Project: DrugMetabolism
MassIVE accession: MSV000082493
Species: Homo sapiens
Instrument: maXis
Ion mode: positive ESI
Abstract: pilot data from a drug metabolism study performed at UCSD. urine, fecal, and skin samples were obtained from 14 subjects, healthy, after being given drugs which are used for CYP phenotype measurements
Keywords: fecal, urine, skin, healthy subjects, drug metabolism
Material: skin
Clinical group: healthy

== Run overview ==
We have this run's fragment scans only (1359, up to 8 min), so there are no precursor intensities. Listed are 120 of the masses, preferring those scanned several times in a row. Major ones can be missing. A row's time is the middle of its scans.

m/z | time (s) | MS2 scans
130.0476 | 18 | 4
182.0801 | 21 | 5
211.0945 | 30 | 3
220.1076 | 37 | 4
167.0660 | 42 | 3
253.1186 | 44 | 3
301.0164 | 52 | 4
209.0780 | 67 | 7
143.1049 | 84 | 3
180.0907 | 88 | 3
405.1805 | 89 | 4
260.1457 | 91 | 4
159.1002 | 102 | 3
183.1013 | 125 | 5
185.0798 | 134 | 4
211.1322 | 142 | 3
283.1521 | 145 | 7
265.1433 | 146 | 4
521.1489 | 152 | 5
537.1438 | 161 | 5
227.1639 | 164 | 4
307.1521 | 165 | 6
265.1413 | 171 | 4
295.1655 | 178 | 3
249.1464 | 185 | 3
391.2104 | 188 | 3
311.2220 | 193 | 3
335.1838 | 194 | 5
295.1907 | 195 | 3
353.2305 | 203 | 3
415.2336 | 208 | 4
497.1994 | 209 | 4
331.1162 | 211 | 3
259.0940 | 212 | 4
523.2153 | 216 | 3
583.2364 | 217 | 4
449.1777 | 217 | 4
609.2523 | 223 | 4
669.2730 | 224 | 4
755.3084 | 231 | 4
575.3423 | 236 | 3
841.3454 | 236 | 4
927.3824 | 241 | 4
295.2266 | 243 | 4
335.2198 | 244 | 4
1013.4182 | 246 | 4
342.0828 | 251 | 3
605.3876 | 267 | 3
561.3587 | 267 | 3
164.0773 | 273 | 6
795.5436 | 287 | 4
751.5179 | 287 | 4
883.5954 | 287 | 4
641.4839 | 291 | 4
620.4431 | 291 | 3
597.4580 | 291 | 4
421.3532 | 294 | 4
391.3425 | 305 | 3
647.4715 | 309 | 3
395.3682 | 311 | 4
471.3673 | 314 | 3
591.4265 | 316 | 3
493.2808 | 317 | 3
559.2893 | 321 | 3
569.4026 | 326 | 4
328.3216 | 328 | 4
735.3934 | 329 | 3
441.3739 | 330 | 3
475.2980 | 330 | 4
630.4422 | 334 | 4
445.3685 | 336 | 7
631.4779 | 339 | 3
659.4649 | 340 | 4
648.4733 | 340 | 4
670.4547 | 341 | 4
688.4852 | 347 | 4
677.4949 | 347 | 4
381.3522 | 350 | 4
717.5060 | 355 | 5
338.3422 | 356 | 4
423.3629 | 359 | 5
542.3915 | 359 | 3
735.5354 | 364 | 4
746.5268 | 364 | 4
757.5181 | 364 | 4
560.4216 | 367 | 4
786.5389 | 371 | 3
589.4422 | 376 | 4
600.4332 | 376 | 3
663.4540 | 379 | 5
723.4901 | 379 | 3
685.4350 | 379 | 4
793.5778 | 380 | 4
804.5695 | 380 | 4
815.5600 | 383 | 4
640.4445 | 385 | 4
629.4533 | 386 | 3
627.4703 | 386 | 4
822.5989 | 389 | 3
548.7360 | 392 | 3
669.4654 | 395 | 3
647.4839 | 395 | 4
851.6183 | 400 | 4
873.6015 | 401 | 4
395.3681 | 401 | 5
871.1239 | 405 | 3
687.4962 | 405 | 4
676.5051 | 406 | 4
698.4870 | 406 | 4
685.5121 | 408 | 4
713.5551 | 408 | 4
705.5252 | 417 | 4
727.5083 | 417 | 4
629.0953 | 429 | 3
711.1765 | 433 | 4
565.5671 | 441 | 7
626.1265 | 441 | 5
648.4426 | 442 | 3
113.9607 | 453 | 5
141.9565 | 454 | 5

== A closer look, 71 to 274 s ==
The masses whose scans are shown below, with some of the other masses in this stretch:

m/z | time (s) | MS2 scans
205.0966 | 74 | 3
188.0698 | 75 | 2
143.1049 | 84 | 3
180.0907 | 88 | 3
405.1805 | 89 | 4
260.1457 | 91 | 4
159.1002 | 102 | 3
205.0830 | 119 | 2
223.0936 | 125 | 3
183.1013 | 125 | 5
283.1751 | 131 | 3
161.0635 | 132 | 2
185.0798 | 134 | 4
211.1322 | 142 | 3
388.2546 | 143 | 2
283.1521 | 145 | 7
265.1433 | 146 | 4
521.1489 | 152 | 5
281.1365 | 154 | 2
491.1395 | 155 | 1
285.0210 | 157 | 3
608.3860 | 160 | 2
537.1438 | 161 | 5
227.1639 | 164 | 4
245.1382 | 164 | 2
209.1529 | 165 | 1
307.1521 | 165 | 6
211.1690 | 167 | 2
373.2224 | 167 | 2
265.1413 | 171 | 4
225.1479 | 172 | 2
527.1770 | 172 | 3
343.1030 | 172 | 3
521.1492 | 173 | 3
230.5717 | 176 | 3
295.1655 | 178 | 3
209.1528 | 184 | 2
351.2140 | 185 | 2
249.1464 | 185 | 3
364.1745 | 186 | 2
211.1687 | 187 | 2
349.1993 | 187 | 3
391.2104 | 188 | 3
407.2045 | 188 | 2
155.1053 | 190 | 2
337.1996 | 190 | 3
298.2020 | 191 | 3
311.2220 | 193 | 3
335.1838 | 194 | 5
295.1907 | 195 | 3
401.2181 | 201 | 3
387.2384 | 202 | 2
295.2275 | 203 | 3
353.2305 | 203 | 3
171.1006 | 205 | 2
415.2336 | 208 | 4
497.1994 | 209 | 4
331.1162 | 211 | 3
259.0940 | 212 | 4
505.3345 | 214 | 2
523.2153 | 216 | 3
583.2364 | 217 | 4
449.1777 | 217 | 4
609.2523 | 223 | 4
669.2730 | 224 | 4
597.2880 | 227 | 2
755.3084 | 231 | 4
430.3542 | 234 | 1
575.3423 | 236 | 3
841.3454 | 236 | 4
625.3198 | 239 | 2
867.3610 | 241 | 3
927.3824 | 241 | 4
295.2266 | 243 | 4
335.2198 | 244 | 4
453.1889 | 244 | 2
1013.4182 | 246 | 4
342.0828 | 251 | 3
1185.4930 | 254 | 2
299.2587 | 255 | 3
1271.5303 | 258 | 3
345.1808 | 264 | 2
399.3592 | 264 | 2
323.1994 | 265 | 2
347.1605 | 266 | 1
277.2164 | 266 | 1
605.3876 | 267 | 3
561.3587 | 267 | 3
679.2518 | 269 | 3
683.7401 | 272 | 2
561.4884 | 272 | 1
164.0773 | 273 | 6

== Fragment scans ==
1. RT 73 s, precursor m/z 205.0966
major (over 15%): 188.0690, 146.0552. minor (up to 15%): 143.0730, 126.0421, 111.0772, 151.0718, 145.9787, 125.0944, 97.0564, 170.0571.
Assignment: [M+H]+ of C11H12N2O2, probably Tryptophan, NC(Cc1c[nH]c2ccccc12)C(=O)O. This scan alone may not settle the call.
Peak formulas, by exact mass:
- m/z 188.0690 C11H10NO2+ loss of NH3
Chance of each structure for C11H12N2O2 [M+H]+:
- 0.79 Tryptophan, NC(Cc1c[nH]c2ccccc12)C(=O)O
- 0.21 none of these

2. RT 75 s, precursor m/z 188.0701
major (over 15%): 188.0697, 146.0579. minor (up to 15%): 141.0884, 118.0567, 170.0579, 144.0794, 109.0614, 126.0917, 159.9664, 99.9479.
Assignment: Comes out with scan 1, and the two masses fit one molecule, C11H12N2O2, as [M+H]+ there and [M+H-NH3]+ here. That would make the ion C11H10NO2+.

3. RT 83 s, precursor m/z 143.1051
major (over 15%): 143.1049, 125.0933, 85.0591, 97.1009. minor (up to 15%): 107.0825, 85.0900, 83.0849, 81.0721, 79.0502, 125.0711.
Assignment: Best ion formula, uncertain: C8H15O2+. This scan alone may not settle the call.

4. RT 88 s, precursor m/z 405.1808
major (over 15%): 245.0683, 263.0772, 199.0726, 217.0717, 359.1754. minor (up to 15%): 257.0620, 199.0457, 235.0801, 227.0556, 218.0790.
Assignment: Best ion formula, uncertain: C24H25N2O4+. This scan alone may not settle the call.
Peak formulas, by exact mass:
- m/z 199.0726 C13H11O2+
- m/z 218.0790 C12H12NO3+
- m/z 245.0683 C16H9N2O+
- m/z 359.1754 C23H23N2O2+ loss of CH2O2

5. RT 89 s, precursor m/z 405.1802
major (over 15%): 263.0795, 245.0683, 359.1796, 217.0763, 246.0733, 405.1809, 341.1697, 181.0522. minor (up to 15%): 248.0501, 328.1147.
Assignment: Best ion formula, uncertain: C24H25N2O4+. This scan alone may not settle the call.
Peak formulas, by exact mass:
- m/z 217.0763 C15H9N2+
- m/z 245.0683 C16H9N2O+
- m/z 263.0795 C16H11N2O2+
- m/z 405.1809 C24H25N2O4+ precursor

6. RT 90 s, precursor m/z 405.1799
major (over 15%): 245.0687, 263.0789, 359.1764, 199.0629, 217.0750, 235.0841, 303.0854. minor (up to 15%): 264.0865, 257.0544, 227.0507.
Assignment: Best ion formula, uncertain: C24H25N2O4+. This scan alone may not settle the call.
Peak formulas, by exact mass:
- m/z 217.0750 C15H9N2+
- m/z 235.0841 C15H11N2O+
- m/z 245.0687 C16H9N2O+
- m/z 257.0544 C13H9N2O4+
- m/z 263.0789 C16H11N2O2+
- m/z 359.1764 C23H23N2O2+ loss of CH2O2

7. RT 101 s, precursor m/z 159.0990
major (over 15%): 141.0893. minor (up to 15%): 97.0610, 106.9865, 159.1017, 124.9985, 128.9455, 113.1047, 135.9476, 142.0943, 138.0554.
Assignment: Best ion formula, uncertain: C6H16NaO3+. This ion alone may not settle the call.
Peak formulas, by exact mass:
- m/z 97.0610 C4H10NaO+ loss of C2H6O2
- m/z 141.0893 C6H14NaO2+ loss of H2O

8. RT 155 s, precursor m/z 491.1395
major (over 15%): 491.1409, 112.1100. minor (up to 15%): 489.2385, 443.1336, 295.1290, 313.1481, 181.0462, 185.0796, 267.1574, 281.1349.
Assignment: Neutral losses: CH4S to 443.1336. Fragments with one fitting formula: 112.1100 C7H14N+. Formula: undetermined. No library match.

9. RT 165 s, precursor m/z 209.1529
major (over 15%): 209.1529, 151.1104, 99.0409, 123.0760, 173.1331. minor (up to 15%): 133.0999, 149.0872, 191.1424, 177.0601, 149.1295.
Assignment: The ion is C13H21O2+.

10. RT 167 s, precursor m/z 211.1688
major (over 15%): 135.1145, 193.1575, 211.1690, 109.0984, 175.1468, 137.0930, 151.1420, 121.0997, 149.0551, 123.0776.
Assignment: The ion is C13H23O2+. This scan alone may not settle the call. Some main peaks are unassigned, so the spectrum may be mixed.

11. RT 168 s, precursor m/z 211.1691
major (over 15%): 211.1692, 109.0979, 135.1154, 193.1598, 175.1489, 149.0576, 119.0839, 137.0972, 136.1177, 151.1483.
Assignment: The ion is C13H23O2+. Possibly formed in the source.

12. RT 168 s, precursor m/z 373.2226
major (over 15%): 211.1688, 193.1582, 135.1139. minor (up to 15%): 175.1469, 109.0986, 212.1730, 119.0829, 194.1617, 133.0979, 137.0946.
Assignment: Tentatively CC1=C(CCC(C)OC2OC(CO)C(O)C(O)C2O)C(C)(C)CC(=O)C1 or a related isomer (C19H32O7, [M+H]+).
Peak formulas, by exact mass:
- m/z 175.1469 C13H19+
- m/z 193.1582 C13H21O+
- m/z 211.1688 C13H23O2+

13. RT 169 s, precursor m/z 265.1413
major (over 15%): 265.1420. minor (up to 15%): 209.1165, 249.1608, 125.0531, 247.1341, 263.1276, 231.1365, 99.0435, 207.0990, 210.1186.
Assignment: Ion C15H21O4+, likely [M+H]+ of C15H20O4; structure open. This scan alone may not settle the call.
Peak formulas, by exact mass:
- m/z 99.0435 C5H7O2+
- m/z 207.0990 C12H15O3+ loss of C3H6O
- m/z 209.1165 C12H17O3+ loss of C3H4O
- m/z 247.1341 C15H19O3+ loss of H2O
- m/z 265.1420 C15H21O4+ precursor
Chance of each structure for C15H20O4 [M+H]+:
- 0.28 Cc1cc(O)c(C)c2c1OC(C)(CCC(=O)O)CC2
- 0.24 Gamma-CEHC, Cc1c(O)cc2c(c1C)OC(C)(CCC(=O)O)CC2
- 0.03 Cc1cc2c(c(C)c1O)CCC(C)(CCC(=O)O)O2
- 0.45 none of these

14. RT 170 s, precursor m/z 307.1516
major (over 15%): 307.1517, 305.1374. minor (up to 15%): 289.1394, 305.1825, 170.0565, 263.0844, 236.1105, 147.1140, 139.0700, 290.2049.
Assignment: Best ion formula, uncertain: C15H24NaO5+.

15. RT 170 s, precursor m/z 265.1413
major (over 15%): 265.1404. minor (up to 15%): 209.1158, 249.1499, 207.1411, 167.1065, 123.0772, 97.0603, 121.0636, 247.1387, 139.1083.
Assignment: The ion is C15H21O4+. This scan alone may not settle the call.

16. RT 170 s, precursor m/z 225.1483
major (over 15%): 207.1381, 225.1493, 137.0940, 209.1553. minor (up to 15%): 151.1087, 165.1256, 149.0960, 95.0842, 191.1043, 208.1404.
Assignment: Best ion formula, uncertain: C13H21O3+.
Peak formulas, by exact mass:
- m/z 95.0842 C7H11+
- m/z 137.0940 C9H13O+ loss of C4H8O2
- m/z 149.0960 C10H13O+ loss of C3H8O2
- m/z 165.1256 C11H17O+ loss of C2H4O2
- m/z 191.1043 C12H15O2+
- m/z 207.1381 C13H19O2+ loss of H2O
- m/z 225.1493 C13H21O3+ precursor

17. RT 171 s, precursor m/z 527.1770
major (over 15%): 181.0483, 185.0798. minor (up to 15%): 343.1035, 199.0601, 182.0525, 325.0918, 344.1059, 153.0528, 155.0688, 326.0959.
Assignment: Tentatively COc1cc(C(=O)OCC2OC(Oc3cc(OC)c(OC)c(OC)c3)C(O)C(O)C2O)cc(OC)c1O or a related isomer (C24H30O13, [M+H]+).
Peak formulas, by exact mass:
- m/z 181.0483 C9H9O4+
- m/z 185.0798 C9H13O4+
- m/z 199.0601 C9H11O5+
- m/z 325.0918 C15H17O8+
- m/z 343.1035 C15H19O9+
Chance of each structure for C24H30O13 [M+H]+:
- 0.12 COc1cc(C(=O)OCC2OC(Oc3cc(OC)c(OC)c(OC)c3)C(O)C(O)C2O)cc(OC)c1O
- 0.04 COc1cc(OC)c(OC2OC(COC(=O)c3cc(OC)c(O)c(OC)c3)C(O)C(O)C2O)c(OC)c1 (in silico)
- 0.84 none of these

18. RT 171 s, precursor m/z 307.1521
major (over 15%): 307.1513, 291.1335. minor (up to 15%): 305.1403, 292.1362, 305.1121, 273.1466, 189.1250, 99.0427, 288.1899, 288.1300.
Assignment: Best ion formula, uncertain: C15H24NaO5+. This scan alone may not settle the call.

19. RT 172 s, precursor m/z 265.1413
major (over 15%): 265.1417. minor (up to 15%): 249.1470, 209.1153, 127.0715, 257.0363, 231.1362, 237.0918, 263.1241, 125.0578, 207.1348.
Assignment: The ion is C15H21O4+. This scan alone may not settle the call.

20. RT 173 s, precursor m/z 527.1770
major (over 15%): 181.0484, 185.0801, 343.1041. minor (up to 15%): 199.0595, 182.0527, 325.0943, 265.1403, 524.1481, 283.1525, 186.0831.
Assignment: Tentatively COc1cc(C(=O)OCC2OC(Oc3cc(OC)c(OC)c(OC)c3)C(O)C(O)C2O)cc(OC)c1O or a related isomer (C24H30O13, [M+H]+). Likely class: Tannins.
Peak formulas, by exact mass:
- m/z 181.0484 C9H9O4+
- m/z 185.0801 C9H13O4+
- m/z 199.0595 C9H11O5+
- m/z 265.1403 C15H21O4+
- m/z 343.1041 C15H19O9+
Chance of each structure for C24H30O13 [M+H]+:
- 0.12 COc1cc(C(=O)OCC2OC(Oc3cc(OC)c(OC)c(OC)c3)C(O)C(O)C2O)cc(OC)c1O
- 0.04 COc1cc(OC)c(OC2OC(COC(=O)c3cc(OC)c(O)c(OC)c3)C(O)C(O)C2O)c(OC)c1 (in silico)
- 0.84 none of these

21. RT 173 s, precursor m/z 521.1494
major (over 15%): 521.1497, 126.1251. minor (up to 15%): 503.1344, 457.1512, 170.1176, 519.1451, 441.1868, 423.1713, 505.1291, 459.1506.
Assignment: Neutral losses: H2O to 503.1344, H3PO4 to 423.1713. Formula: undetermined. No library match.

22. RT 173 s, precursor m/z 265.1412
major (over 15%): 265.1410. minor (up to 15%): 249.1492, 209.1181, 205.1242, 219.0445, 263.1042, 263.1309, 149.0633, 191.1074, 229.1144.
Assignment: Best ion formula, uncertain: C15H21O4+. This scan alone may not settle the call.

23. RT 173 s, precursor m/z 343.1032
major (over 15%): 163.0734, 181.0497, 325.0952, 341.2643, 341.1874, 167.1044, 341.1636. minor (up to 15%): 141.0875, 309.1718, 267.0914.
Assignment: Best ion formula, uncertain: C15H19O9+. This scan alone may not settle the call.
Peak formulas, by exact mass:
- m/z 163.0734 C10H11O2+
- m/z 167.1044 C10H15O2+
- m/z 181.0497 C9H9O4+

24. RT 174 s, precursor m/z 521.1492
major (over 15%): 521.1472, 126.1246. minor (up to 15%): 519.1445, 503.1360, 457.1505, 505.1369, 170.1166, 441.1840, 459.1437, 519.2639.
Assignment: Neutral losses: H2O to 503.1360. Formula: undetermined. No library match.

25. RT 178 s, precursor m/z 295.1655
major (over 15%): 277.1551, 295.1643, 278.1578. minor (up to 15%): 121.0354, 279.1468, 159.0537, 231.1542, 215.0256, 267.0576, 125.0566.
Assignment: Neutral losses: H2O to 277.1551. Formula candidates: C15H23N2O4+, score 0.91. Top candidate: [M+H]+ of C15H22N2O4. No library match.

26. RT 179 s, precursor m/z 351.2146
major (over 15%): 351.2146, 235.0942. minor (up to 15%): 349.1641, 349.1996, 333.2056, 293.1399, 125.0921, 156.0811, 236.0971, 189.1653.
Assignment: Best ion formula, uncertain: C20H31O5+. This scan alone may not settle the call.
Peak formulas, by exact mass:
- m/z 235.0942 C13H15O4+
- m/z 293.1399 C16H21O5+ loss of C4H10
- m/z 333.2056 C20H29O4+ loss of H2O
- m/z 351.2146 C20H31O5+ precursor

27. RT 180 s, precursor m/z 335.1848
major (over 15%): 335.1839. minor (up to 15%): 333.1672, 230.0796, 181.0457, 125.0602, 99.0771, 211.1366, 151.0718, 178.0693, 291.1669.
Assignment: Best ion formula, uncertain: C17H28NaO5+. This ion alone may not settle the call.

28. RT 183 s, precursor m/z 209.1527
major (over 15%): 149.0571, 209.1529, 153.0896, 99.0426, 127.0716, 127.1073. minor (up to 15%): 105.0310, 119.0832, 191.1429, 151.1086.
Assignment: Best ion formula, uncertain: C13H21O2+. Some main peaks are unassigned, so the spectrum may be mixed.

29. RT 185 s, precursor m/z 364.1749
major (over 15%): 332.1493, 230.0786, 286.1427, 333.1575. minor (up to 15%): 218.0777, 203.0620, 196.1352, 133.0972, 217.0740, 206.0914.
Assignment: Best ion formula, uncertain: C19H26NO6+.
Peak formulas, by exact mass:
- m/z 230.0786 C13H12NO3+
- m/z 286.1427 C17H20NO3+ loss of C2H6O3
- m/z 332.1493 C18H22NO5+ loss of CH4O

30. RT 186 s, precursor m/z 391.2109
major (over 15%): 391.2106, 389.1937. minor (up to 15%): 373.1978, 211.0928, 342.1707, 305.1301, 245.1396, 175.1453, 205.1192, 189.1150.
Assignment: Best ion formula, uncertain: C20H32NaO6+. This scan alone may not settle the call.

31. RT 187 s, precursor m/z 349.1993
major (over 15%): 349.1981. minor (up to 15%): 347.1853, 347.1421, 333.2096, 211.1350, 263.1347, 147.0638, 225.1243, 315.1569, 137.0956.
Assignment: The ion is C20H29O5+. This scan alone may not settle the call.

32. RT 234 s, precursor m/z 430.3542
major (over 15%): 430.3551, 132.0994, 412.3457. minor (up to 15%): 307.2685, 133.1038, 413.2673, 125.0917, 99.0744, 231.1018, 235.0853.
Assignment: Formula: undetermined. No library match.

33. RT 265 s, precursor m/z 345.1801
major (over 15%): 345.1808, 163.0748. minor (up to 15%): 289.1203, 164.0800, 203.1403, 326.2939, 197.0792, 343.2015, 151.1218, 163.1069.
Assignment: Ion C19H25N2O4+, likely [M+H]+ of C19H24N2O4; structure open. This scan alone may not settle the call.
Peak formulas, by exact mass:
- m/z 151.1218 C9H15N2+
- m/z 163.0748 C10H11O2+
- m/z 163.1069 C6H15N2O3+
- m/z 197.0792 C10H13O4+
- m/z 203.1403 C14H19O+
- m/z 345.1808 C19H25N2O4+ precursor

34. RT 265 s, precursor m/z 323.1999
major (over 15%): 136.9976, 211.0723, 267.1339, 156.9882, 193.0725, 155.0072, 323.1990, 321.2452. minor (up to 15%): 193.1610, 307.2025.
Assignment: [M+H]+ of C15H31O5P; best candidate, uncertain: butyl 3-dibutoxyphosphorylpropanoate, CCCCOC(=O)CCP(=O)(OCCCC)OCCCC. This scan alone may not settle the call.
Peak formulas, by exact mass:
- m/z 136.9976 C3H6O4P+
- m/z 211.0723 C7H16O5P+
- m/z 267.1339 C11H24O5P+ loss of C4H8
- m/z 323.1990 C15H32O5P+ precursor
Chance of each structure for C15H31O5P [M+H]+:
- 0.66 butyl 3-dibutoxyphosphorylpropanoate, CCCCOC(=O)CCP(=O)(OCCCC)OCCCC
- 0.34 none of these

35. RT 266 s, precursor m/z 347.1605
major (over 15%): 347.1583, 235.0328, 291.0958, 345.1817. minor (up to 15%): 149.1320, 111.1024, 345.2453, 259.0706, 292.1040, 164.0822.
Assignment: Best ion formula, uncertain: C14H29NaO6P+. This scan alone may not settle the call.

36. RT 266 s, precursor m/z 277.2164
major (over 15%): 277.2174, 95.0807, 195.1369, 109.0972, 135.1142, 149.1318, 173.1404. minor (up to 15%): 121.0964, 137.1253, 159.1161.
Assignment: Formula: undetermined. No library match.

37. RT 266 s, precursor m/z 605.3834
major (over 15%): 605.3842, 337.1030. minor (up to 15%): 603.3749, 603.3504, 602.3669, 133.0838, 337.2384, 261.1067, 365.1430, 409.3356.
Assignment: Best ion formula, uncertain: C29H58NaO11+. This ion alone may not settle the call.

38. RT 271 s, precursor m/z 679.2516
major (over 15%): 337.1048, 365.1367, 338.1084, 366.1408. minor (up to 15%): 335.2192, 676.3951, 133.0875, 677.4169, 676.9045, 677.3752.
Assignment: Best ion formula, uncertain: C38H40NaO10+. This ion alone may not settle the call.

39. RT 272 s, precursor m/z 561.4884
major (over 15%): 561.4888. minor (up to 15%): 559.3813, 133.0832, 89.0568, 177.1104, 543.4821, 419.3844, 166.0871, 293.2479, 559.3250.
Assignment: Best ion formula, uncertain: C36H65O4+. This scan alone may not settle the call.

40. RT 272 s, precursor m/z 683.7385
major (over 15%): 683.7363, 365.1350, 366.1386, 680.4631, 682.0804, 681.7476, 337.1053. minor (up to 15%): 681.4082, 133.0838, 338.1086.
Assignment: Formula: undetermined. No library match.

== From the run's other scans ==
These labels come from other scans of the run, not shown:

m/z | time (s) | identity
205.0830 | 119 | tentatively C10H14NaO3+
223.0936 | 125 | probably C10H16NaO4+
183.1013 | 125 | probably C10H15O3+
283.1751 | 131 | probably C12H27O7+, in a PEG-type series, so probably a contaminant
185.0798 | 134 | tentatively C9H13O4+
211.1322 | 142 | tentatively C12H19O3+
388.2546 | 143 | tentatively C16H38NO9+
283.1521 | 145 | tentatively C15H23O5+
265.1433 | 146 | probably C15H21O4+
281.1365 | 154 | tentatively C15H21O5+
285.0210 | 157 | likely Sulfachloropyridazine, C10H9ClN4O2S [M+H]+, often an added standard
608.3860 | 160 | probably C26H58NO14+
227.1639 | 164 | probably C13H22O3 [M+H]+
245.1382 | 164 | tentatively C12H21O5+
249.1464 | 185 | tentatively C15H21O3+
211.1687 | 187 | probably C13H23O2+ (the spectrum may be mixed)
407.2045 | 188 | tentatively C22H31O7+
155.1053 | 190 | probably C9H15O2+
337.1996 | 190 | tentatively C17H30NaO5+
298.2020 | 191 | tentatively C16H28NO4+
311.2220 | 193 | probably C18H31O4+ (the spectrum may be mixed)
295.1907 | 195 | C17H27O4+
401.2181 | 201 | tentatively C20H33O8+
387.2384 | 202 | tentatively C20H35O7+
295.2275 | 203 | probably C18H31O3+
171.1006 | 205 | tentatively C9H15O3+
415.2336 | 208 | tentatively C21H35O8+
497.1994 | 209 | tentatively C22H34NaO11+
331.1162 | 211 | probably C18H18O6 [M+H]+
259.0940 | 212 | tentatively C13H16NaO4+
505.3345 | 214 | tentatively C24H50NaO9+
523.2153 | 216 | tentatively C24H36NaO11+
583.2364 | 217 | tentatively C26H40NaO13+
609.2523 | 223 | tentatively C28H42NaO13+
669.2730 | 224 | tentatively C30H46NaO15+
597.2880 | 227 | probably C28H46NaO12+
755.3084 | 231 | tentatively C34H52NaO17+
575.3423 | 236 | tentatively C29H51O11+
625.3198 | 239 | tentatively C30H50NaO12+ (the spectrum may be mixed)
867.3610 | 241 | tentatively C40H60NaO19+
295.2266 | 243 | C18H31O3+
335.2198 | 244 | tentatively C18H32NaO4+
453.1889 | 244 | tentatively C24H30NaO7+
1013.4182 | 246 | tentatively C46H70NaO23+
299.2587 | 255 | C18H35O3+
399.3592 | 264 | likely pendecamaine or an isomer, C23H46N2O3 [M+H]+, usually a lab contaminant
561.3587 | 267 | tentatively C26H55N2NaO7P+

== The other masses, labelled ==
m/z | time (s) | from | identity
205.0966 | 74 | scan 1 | likely Tryptophan, C11H12N2O2 [M+H]+
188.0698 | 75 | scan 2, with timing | probably [M+H-NH3]+ of the molecule that gives 205.0966 (likely Tryptophan)
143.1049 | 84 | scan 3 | tentatively C8H15O2+
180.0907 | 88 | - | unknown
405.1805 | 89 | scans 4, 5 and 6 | tentatively C24H25N2O4+
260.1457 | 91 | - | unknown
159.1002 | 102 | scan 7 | tentatively C6H16NaO3+
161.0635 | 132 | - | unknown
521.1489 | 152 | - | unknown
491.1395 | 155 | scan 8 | unknown
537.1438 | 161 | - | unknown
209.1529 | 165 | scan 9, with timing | probably [M+H-H2O]+ of the molecule that gives 227.1639 (C13H22O3)
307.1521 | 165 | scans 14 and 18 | tentatively C15H24NaO5+
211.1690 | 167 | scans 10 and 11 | probably C13H23O2+ (the spectrum may be mixed)
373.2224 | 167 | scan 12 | tentatively CC1=C(CCC(C)OC2OC(CO)C(O)C(O)C2O)C(C)(C)CC(=O)C1 or an isomer, C19H32O7 [M+H]+
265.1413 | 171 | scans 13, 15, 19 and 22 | probably C15H20O4 [M+H]+
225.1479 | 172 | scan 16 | tentatively C13H21O3+
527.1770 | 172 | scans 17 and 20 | tentatively COc1cc(C(=O)OCC2OC(Oc3cc(OC)c(OC)c(OC)c3)C(O)C(O)C2O)cc(OC)c1O or an isomer, C24H30O13 [M+H]+
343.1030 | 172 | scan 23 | tentatively C15H19O9+
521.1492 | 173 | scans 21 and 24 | unknown
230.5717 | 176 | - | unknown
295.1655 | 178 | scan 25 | unknown
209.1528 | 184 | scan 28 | tentatively C13H21O2+ (the spectrum may be mixed)
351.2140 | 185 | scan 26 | tentatively C20H31O5+
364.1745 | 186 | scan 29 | tentatively C19H26NO6+
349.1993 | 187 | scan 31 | probably C20H29O5+
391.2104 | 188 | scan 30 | tentatively C20H32NaO6+
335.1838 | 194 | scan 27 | tentatively C17H28NaO5+
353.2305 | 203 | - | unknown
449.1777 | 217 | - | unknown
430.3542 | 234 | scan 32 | unknown
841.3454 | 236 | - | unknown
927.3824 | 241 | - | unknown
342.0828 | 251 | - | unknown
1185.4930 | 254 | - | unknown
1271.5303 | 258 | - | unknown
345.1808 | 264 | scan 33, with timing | probably C19H24N2O4 [M+H]+, though it may just be [M+Na]+ of the molecule that gives 323.1994 (tentatively butyl 3-dibutoxyphosphorylpropanoate), usually a lab contaminant
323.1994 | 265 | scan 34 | tentatively butyl 3-dibutoxyphosphorylpropanoate, C15H31O5P [M+H]+, usually a lab contaminant
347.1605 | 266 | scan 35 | tentatively C14H29NaO6P+
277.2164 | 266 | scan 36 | unknown
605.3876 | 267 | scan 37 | tentatively C29H58NaO11+
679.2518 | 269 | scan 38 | tentatively C38H40NaO10+
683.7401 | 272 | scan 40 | unknown
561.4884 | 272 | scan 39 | tentatively C36H65O4+
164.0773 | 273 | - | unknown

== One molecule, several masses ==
- At 74 s, 2 masses probably come from one molecule, likely Tryptophan (C11H12N2O2): 205.0966 [M+H]+ and 188.0698 [M+H-NH3]+.
- At 164 s, 2 masses probably come from one molecule, C13H22O3: 227.1639 [M+H]+ and 209.1529 [M+H-H2O]+.